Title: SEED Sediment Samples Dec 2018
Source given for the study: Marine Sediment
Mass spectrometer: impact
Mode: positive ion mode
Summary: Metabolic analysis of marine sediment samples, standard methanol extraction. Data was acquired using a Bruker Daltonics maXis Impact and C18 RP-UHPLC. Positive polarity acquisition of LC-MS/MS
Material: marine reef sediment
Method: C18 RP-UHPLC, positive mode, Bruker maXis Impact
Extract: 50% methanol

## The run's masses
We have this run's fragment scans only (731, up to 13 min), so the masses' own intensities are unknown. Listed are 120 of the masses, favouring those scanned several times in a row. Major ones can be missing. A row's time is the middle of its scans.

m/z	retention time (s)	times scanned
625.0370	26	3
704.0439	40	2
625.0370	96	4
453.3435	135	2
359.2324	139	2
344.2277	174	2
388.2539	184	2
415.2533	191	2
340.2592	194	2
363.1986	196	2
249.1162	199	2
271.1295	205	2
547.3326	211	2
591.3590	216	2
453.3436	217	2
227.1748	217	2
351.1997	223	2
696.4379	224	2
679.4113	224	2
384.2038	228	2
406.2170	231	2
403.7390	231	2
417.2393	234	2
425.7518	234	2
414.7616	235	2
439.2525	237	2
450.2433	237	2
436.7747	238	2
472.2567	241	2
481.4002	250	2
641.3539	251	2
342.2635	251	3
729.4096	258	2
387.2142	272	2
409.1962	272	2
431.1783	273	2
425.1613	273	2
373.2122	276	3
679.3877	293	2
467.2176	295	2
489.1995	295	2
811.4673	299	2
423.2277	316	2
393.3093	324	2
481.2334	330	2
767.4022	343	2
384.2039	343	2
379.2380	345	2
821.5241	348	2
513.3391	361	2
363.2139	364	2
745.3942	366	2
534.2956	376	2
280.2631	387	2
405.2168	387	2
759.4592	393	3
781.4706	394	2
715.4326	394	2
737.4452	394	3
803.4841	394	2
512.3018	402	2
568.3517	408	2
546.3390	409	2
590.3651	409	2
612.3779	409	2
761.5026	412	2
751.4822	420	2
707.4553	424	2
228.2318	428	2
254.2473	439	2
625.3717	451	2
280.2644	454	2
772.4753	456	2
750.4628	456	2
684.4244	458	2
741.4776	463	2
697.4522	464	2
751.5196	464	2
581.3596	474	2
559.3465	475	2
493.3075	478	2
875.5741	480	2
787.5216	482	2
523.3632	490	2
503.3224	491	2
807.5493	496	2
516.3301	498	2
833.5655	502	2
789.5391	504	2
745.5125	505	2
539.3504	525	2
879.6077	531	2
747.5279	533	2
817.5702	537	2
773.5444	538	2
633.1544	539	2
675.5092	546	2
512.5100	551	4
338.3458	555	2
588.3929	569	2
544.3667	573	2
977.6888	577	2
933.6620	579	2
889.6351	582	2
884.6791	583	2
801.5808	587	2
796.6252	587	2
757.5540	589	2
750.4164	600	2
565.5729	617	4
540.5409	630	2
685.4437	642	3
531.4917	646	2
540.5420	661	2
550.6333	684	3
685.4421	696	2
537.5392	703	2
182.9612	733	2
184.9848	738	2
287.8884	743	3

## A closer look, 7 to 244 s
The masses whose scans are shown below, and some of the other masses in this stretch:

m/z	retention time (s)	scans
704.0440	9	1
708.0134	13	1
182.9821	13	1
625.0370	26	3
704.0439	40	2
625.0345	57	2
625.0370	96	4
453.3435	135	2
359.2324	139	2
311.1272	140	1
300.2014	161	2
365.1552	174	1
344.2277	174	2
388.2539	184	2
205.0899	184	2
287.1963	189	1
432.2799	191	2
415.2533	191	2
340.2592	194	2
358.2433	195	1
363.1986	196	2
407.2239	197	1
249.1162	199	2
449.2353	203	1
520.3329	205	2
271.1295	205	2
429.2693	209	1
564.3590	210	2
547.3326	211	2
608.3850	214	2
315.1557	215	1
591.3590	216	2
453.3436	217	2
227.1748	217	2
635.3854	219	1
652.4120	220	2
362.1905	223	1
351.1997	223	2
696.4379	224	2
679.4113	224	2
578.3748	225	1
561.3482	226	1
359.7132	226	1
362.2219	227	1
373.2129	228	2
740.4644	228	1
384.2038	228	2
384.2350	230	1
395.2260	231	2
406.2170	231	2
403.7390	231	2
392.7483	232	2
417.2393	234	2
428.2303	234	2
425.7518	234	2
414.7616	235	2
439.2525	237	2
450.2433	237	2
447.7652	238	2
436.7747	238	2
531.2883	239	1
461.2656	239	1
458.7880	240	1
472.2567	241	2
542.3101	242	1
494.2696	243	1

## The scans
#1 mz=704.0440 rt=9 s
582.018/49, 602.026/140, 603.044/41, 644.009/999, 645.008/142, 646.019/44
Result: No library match. No confident formula.

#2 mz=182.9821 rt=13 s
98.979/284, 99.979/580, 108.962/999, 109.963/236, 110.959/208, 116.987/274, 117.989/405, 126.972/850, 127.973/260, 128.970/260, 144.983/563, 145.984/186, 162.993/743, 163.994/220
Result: Reads as inorganic or metal-containing ion. Estimated probability 0.80.

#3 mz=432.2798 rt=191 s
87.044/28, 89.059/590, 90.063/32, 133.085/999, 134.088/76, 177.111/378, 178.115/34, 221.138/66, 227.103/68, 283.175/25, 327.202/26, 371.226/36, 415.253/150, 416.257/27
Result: [M+NH4]+ of C18H38O10, probably Nonaethylene glycol, OCCOCCOCCOCCOCCOCCOCCOCCOCCO. Estimated probability 0.87. Class: Organooxygen compounds.
Possible structures for C18H38O10 [M+NH4]+ (probability): Nonaethylene glycol, OCCOCCOCCOCCOCCOCCOCCOCCOCCO, p=87%; something else, p=13%
Peaks: 415.253 C18H39O10+ loss of NH3; 221.138 C10H21O5+ (piece *CCOCCOCCOCCOCCO); 177.111 C8H17O4+ (piece *CCOCCOCCOCCO); 133.085 C6H13O3+ (piece *CCOCCOCCO); 89.059 C4H9O2+ (piece *CCOCCO)

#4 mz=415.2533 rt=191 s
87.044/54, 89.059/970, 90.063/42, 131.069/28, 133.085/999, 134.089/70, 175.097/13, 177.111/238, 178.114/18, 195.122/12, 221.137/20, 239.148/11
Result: Comes out with scan 3, and the two masses fit one molecule, C18H38O10, as [M+NH4]+ there and [M+H]+ here. Level 2: Nonaethylene glycol | C18H38O10 | [M+H]+ | C(COCCOCCOCCOCCOCCOCCOCCO)OCCO. (Organic oxygen compounds > Organooxygen compounds).
Peaks: 239.148 C10H23O6+ (piece *OCCOCCOCCOCCOCCO); 221.137 C10H21O5+ (piece *CCOCCOCCOCCOCCO); 195.122 C8H19O5+ (piece *OCCOCCOCCOCCO); 177.111 C8H17O4+ (piece *CCOCCOCCOCCO); 175.097 C8H15O4+; 133.085 C6H13O3+ (piece *CCOCCOCCO); 131.069 C6H11O3+; 89.059 C4H9O2+ (piece *CCOCCO); 87.044 C4H7O2+

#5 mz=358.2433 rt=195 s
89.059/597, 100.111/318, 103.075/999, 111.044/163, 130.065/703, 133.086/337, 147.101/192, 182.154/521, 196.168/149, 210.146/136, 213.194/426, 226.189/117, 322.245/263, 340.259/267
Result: Ion formula C15H36NO8+; adduct and structure open. Estimated probability 1.00. Class: Organooxygen compounds.
Peaks: 196.168 C12H22NO+; 182.154 C11H20NO+; 147.101 C7H15O3+; 133.086 C6H13O3+; 111.044 C6H7O2+; 103.075 C5H11O2+; 89.059 C4H9O2+

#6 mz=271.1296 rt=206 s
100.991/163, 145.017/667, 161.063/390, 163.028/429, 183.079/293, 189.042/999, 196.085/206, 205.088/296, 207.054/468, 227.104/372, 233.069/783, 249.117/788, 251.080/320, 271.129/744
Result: Likely calcium adduct ion: CaC9H24N2O3Na+. Estimated probability 0.55.

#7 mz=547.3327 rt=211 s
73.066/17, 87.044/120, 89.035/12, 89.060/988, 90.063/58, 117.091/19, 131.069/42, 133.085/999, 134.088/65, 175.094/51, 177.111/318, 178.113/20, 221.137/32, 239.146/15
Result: [M+H]+ of C24H50O13, probably dodecaethylene glycol, OCCOCCOCCOCCOCCOCCOCCOCCOCCOCCOCCOCCO. Estimated probability 0.83. Class: Organooxygen compounds.
Possible structures for C24H50O13 [M+H]+ (probability): dodecaethylene glycol, OCCOCCOCCOCCOCCOCCOCCOCCOCCOCCOCCOCCO, p=83%; something else, p=17%
Peaks: 177.111 C8H17O4+ (piece *CCOCCOCCOCCO); 133.085 C6H13O3+ (piece *CCOCCOCCO); 89.060 C4H9O2+ (piece *CCOCCO); 87.044 C4H7O2+

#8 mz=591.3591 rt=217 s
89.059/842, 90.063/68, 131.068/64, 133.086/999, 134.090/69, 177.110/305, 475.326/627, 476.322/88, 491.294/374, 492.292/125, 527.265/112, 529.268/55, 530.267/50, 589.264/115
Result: Tentatively HO-PEG13-OH, OCCOCCOCCOCCOCCOCCOCCOCCOCCOCCOCCOCCOCCO or a related isomer (C26H54O14, [M+H]+). This ion alone may not settle the call. Estimated probability 0.54.
Peaks: 475.326 C25H47O8+; 133.086 C6H13O3+; 89.059 C4H9O2+

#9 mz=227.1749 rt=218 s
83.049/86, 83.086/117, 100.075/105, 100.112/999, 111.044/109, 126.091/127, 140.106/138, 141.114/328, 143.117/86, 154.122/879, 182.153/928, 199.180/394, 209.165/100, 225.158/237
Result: [M+H]+ of C12H22N2O2; best candidate, uncertain: 1,8-diazacyclotetradecane-2,7-dione, O=C1CCCCC(=O)NCCCCCCN1. Estimated probability 0.58.
Possible structures for C12H22N2O2 [M+H]+ (probability): 1,8-diazacyclotetradecane-2,7-dione, O=C1CCCCC(=O)NCCCCCCN1, p=58%; something else, p=42%
Peaks: 209.165 C12H21N2O+ loss of H2O; 199.180 C11H23N2O+ loss of CO; 182.153 C11H20NO+ loss of CH3NO; 154.122 C9H16NO+ loss of C3H7NO; 140.106 C8H14NO+ loss of C4H9NO; 126.091 C7H12NO+; 111.044 C6H7O2+; 100.112 C6H14N+; 100.075 C5H10NO+; 83.086 C6H11+; 83.049 C5H7O+

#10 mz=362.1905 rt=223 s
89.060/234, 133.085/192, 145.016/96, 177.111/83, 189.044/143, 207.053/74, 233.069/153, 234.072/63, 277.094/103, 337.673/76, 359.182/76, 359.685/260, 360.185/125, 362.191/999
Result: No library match. No confident formula. Small ions: 133.085 C6H13O3+, 89.060 C4H9O2+.

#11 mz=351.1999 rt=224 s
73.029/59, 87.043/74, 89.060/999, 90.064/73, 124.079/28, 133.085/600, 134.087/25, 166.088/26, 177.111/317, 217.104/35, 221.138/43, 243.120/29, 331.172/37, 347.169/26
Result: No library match. No confident formula. Small ions: 133.085 C6H13O3+, 89.060 C4H9O2+.

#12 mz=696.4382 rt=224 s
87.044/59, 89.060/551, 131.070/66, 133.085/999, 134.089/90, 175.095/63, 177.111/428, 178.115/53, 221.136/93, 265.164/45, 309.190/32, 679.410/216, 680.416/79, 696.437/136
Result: [M+NH4]+ of C30H62O16, probably HO-PEG15-OH, OCCOCCOCCOCCOCCOCCOCCOCCOCCOCCOCCOCCOCCOCCOCCO. Estimated probability 0.76. Class: Organooxygen compounds.
Possible structures for C30H62O16 [M+NH4]+ (probability): HO-PEG15-OH, OCCOCCOCCOCCOCCOCCOCCOCCOCCOCCOCCOCCOCCOCCOCCO, p=76%; something else, p=24%
Peaks: 696.437 C30H66NO16+ (precursor); 679.410 C30H63O16+ loss of NH3; 265.164 C12H25O6+ (piece *CCOCCOCCOCCOCCOCCO); 177.111 C8H17O4+ (piece *CCOCCOCCOCCO); 133.085 C6H13O3+ (piece *CCOCCOCCO); 131.070 C6H11O3+; 89.060 C4H9O2+ (piece *CCOCCO); 87.044 C4H7O2+

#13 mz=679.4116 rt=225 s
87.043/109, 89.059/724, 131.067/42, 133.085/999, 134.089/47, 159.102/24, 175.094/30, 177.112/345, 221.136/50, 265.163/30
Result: Elutes with scan 12, and the two masses fit one molecule, C30H62O16, as [M+NH4]+ there and [M+H]+ here. [M+H]+ of C30H62O16; best candidate, uncertain: HO-PEG15-OH, OCCOCCOCCOCCOCCOCCOCCOCCOCCOCCOCCOCCOCCOCCOCCO. Estimated probability 0.69. Class: Organooxygen compounds.
Possible structures for C30H62O16 [M+H]+ (probability): HO-PEG15-OH, OCCOCCOCCOCCOCCOCCOCCOCCOCCOCCOCCOCCOCCOCCOCCO, p=69%; something else, p=31%
Peaks: 177.112 C8H17O4+; 133.085 C6H13O3+; 89.059 C4H9O2+; 87.043 C4H7O2+

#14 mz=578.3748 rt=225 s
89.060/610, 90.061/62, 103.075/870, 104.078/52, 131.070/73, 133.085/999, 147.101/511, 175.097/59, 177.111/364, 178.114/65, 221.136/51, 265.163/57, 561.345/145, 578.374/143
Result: [M+NH4]+ of C25H52O13, probably COCCOCCOCCOCCOCCOCCOCCOCCOCCOCCOCCOCCO. Estimated probability 0.70. Class: Organooxygen compounds.
Possible structures for C25H52O13 [M+NH4]+ (probability): COCCOCCOCCOCCOCCOCCOCCOCCOCCOCCOCCOCCO, p=70%; something else, p=30%
Peaks: 578.374 C25H56NO13+ (precursor); 561.345 C25H53O13+ loss of NH3; 265.163 C12H25O6+; 177.111 C8H17O4+; 147.101 C7H15O3+ (piece *CCOCCOCCOC); 133.085 C6H13O3+; 131.070 C6H11O3+; 103.075 C5H11O2+ (piece *CCOCCOC); 89.060 C4H9O2+

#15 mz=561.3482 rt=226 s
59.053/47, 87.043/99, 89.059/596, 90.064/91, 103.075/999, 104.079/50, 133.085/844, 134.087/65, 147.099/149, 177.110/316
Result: Appears at about the same time as scan 14, and together they fit one molecule, C25H52O13, as [M+NH4]+ there and [M+H]+ here. [M+H]+ of C25H52O13; best candidate, uncertain: COCCOCCOCCOCCOCCOCCOCCOCCOCCOCCOCCOCCO. Estimated probability 0.63. Class: Organooxygen compounds.
Possible structures for C25H52O13 [M+H]+ (probability): COCCOCCOCCOCCOCCOCCOCCOCCOCCOCCOCCOCCO, p=63%; something else, p=37%
Peaks: 133.085 C6H13O3+; 103.075 C5H11O2+; 89.059 C4H9O2+; 87.043 C4H7O2+

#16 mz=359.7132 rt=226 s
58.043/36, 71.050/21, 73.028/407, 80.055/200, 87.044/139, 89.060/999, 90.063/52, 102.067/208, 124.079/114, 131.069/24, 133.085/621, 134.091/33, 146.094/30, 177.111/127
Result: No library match. No confident formula. Small ions: 133.085 C6H13O3+, 89.060 C4H9O2+, 87.044 C4H7O2+, 73.028 C3H5O2+.

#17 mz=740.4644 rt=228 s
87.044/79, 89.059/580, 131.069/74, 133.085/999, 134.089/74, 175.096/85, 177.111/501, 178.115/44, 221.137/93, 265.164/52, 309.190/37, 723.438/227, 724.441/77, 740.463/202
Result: [M+NH4]+ of C32H66O17; best candidate, uncertain: HO-PEG16-OH, OCCOCCOCCOCCOCCOCCOCCOCCOCCOCCOCCOCCOCCOCCOCCOCCO. Estimated probability 0.69. Class: Organooxygen compounds.
Possible structures for C32H66O17 [M+NH4]+ (probability): HO-PEG16-OH, OCCOCCOCCOCCOCCOCCOCCOCCOCCOCCOCCOCCOCCOCCOCCOCCO, p=69%; something else, p=31%
Peaks: 740.463 C32H70NO17+ (precursor); 265.164 C12H25O6+; 221.137 C10H21O5+; 177.111 C8H17O4+; 175.096 C8H15O4+; 133.085 C6H13O3+; 131.069 C6H11O3+; 89.059 C4H9O2+; 87.044 C4H7O2+

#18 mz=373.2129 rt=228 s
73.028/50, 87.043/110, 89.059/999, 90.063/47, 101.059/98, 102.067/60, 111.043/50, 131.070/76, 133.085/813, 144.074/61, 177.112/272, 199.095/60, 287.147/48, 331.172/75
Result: Likely magnesium adduct ion: MgC17H35NO4S+. Estimated probability 0.54.

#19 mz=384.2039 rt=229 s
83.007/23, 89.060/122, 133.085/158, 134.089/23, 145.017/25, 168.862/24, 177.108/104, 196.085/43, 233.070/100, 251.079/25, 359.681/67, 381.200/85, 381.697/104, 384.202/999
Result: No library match. No confident formula. Small ions: 133.085 C6H13O3+, 89.060 C4H9O2+.

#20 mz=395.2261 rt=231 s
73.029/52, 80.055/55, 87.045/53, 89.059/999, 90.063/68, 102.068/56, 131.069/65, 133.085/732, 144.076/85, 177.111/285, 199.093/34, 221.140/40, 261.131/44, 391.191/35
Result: Likely magnesium adduct ion: MgC18H33N3O5+. Estimated probability 0.52.

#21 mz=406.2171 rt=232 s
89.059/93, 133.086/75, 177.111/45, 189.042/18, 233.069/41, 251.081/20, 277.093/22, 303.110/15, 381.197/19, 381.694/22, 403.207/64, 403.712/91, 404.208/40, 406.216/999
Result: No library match. No confident formula. Small ions: 133.086 C6H13O3+, 89.059 C4H9O2+.

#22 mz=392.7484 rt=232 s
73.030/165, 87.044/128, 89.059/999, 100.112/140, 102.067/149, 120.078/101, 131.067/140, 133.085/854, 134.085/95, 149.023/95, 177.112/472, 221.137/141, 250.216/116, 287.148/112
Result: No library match. No confident formula. Small ions: 100.112 C6H14N+, 89.059 C4H9O2+, 87.044 C4H7O2+.

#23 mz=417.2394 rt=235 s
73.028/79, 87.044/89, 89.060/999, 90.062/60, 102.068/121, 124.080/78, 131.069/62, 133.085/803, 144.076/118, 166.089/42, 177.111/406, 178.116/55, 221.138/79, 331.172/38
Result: Likely magnesium adduct ion: MgC13H37N4O9+. Estimated probability 0.59.

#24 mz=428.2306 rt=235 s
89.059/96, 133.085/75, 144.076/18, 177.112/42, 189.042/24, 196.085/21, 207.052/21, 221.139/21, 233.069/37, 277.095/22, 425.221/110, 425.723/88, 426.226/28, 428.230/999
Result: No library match. No confident formula. Small ions: 144.076 C5H10N3O2+, 133.085 C6H13O3+, 89.059 C4H9O2+.

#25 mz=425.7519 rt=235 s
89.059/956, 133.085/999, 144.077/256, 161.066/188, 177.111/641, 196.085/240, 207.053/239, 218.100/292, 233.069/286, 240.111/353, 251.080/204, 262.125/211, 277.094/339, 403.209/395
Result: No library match. No confident formula. Small ions: 133.085 C6H13O3+, 89.059 C4H9O2+.

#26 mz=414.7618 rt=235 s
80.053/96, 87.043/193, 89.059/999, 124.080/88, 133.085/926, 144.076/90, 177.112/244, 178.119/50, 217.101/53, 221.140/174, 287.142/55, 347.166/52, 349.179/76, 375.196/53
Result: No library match. No confident formula. Small ions: 144.076 C5H10N3O2+, 133.085 C6H13O3+, 89.059 C4H9O2+.

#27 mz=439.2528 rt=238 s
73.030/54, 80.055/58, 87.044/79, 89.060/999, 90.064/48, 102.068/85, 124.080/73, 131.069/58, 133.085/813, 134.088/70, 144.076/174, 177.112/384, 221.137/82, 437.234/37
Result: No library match. No confident formula. Small ions: 144.076 C5H10N3O2+, 133.085 C6H13O3+, 89.060 C4H9O2+, 87.044 C4H7O2+.

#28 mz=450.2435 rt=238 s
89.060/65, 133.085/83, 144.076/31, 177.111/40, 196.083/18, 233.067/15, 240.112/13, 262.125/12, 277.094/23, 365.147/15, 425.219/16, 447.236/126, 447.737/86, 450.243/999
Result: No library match. No confident formula. Small ions: 144.076 C5H10N3O2+, 89.060 C4H9O2+.

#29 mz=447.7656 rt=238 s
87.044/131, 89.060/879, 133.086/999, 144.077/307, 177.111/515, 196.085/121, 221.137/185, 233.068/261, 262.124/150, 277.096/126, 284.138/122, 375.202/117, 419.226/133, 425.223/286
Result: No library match. No confident formula. Small ions: 133.086 C6H13O3+, 89.060 C4H9O2+, 87.044 C4H7O2+.

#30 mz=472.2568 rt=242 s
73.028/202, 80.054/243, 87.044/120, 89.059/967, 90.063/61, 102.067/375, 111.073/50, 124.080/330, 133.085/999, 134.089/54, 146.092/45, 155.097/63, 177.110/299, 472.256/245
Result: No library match. No confident formula. Small ions: 133.085 C6H13O3+, 89.059 C4H9O2+, 87.044 C4H7O2+, 73.028 C3H5O2+.

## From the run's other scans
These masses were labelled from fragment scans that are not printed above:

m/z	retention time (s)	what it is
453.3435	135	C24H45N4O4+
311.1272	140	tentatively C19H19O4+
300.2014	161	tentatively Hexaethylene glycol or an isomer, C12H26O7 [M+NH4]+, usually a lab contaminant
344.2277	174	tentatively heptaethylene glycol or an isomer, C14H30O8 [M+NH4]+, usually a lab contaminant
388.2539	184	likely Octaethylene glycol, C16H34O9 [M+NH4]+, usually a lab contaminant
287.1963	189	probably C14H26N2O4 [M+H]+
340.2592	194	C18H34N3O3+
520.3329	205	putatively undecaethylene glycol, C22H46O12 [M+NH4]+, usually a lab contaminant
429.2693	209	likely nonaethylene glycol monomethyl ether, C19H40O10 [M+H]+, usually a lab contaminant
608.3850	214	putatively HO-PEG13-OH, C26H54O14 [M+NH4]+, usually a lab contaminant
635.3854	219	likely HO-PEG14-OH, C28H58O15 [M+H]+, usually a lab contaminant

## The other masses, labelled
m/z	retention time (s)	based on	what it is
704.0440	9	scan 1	no label
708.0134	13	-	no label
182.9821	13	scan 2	probably an inorganic or metal-containing ion
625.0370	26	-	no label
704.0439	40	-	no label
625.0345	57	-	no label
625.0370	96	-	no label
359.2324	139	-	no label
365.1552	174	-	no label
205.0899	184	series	likely a PEG-type polymer or detergent, one of a series with steps of C2H4O
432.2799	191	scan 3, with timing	probably [M+NH4]+ of the molecule that gives 415.2533 (putatively Nonaethylene glycol), usually a lab contaminant
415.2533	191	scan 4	putatively Nonaethylene glycol, C18H38O10 [M+H]+, usually a lab contaminant
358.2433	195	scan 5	C15H36NO8+
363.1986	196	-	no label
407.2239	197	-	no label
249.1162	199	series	likely a PEG-type polymer or detergent, one of a series with steps of C2H4O
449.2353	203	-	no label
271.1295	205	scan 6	probably a calcium adduct ion, in a PEG-type series, so probably a contaminant
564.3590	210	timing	probably [M+NH4]+ of the molecule that gives 547.3326 (likely dodecaethylene glycol), usually a lab contaminant
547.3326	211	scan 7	likely dodecaethylene glycol, C24H50O13 [M+H]+, usually a lab contaminant
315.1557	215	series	likely a PEG-type polymer or detergent, one of a series with steps of C2H4O
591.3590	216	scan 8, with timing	probably [M+H]+ of the molecule that gives 608.3850 (putatively HO-PEG13-OH), usually a lab contaminant
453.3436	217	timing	probably [2M+H]+ of the molecule that gives 227.1748 (tentatively 1,8-diazacyclotetradecane-2,7-dione), usually a lab contaminant
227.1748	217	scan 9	tentatively 1,8-diazacyclotetradecane-2,7-dione, C12H22N2O2 [M+H]+, usually a lab contaminant
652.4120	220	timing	probably [M+NH4]+ of the molecule that gives 635.3854 (likely HO-PEG14-OH), usually a lab contaminant
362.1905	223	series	likely a PEG-type polymer or detergent, one of a series with steps of C2H4O
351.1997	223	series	likely a PEG-type polymer or detergent, one of a series with steps of C2H4O
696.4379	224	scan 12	likely HO-PEG15-OH, C30H62O16 [M+NH4]+, usually a lab contaminant
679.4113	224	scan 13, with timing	probably [M+H]+ of the molecule that gives 696.4379 (likely HO-PEG15-OH), usually a lab contaminant
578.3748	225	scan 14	likely COCCOCCOCCOCCOCCOCCOCCOCCOCCOCCOCCOCCO, C25H52O13 [M+NH4]+, usually a lab contaminant
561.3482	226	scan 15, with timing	probably [M+H]+ of the molecule that gives 578.3748 (likely COCCOCCOCCOCCOCCOCCOCCOCCOCCOCCOCCOCCO), usually a lab contaminant
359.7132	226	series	likely a PEG-type polymer or detergent, one of a series with steps of C2H4O
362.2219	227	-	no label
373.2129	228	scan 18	probably a magnesium adduct ion, in a PEG-type series, so probably a contaminant
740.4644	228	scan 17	tentatively HO-PEG16-OH, C32H66O17 [M+NH4]+, usually a lab contaminant
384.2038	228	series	likely a PEG-type polymer or detergent, one of a series with steps of C2H4O
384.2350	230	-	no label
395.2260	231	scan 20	probably a magnesium adduct ion, in a PEG-type series, so probably a contaminant
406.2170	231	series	likely a PEG-type polymer or detergent, one of a series with steps of C2H4O
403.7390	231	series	likely a PEG-type polymer or detergent, one of a series with steps of C2H4O
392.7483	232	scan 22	no label
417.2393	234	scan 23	probably a magnesium adduct ion, in a PEG-type series, so probably a contaminant
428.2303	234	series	likely a PEG-type polymer or detergent, one of a series with steps of C2H4O
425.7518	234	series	likely a PEG-type polymer or detergent, one of a series with steps of C2H4O
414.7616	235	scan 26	no label
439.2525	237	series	likely a PEG-type polymer or detergent, one of a series with steps of C2H4O
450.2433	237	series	likely a PEG-type polymer or detergent, one of a series with steps of C2H4O
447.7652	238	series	likely a PEG-type polymer or detergent, one of a series with steps of C2H4O
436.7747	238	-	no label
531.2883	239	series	likely a PEG-type polymer or detergent, one of a series with steps of C2H4O
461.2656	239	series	likely a PEG-type polymer or detergent, one of a series with steps of C2H4O
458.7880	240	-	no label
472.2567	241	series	likely a PEG-type polymer or detergent, one of a series with steps of C2H4O
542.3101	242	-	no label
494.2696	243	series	likely a PEG-type polymer or detergent, one of a series with steps of C2H4O

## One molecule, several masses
- At 191 s, 2 masses probably come from one molecule, putatively Nonaethylene glycol (C18H38O10), usually a lab contaminant: 415.2533 [M+H]+ and 432.2799 [M+NH4]+.
- At 211 s, 2 masses probably come from one molecule, likely dodecaethylene glycol (C24H50O13), usually a lab contaminant: 547.3326 [M+H]+ and 564.3590 [M+NH4]+.
- At 214 s, 2 masses probably come from one molecule, putatively HO-PEG13-OH (C26H54O14), usually a lab contaminant: 608.3850 [M+NH4]+ and 591.3590 [M+H]+.
- At 217 s, 2 masses probably come from one molecule, tentatively 1,8-diazacyclotetradecane-2,7-dione (C12H22N2O2), usually a lab contaminant: 227.1748 [M+H]+ and 453.3436 [2M+H]+.
- At 219 s, 2 masses probably come from one molecule, likely HO-PEG14-OH (C28H58O15), usually a lab contaminant: 635.3854 [M+H]+ and 652.4120 [M+NH4]+.
- At 224 s, 2 masses probably come from one molecule, likely HO-PEG15-OH (C30H62O16), usually a lab contaminant: 696.4379 [M+NH4]+ and 679.4113 [M+H]+.
- At 225 s, 2 masses probably come from one molecule, likely COCCOCCOCCOCCOCCOCCOCCOCCOCCOCCOCCOCCO (C25H52O13), usually a lab contaminant: 578.3748 [M+NH4]+ and 561.3482 [M+H]+.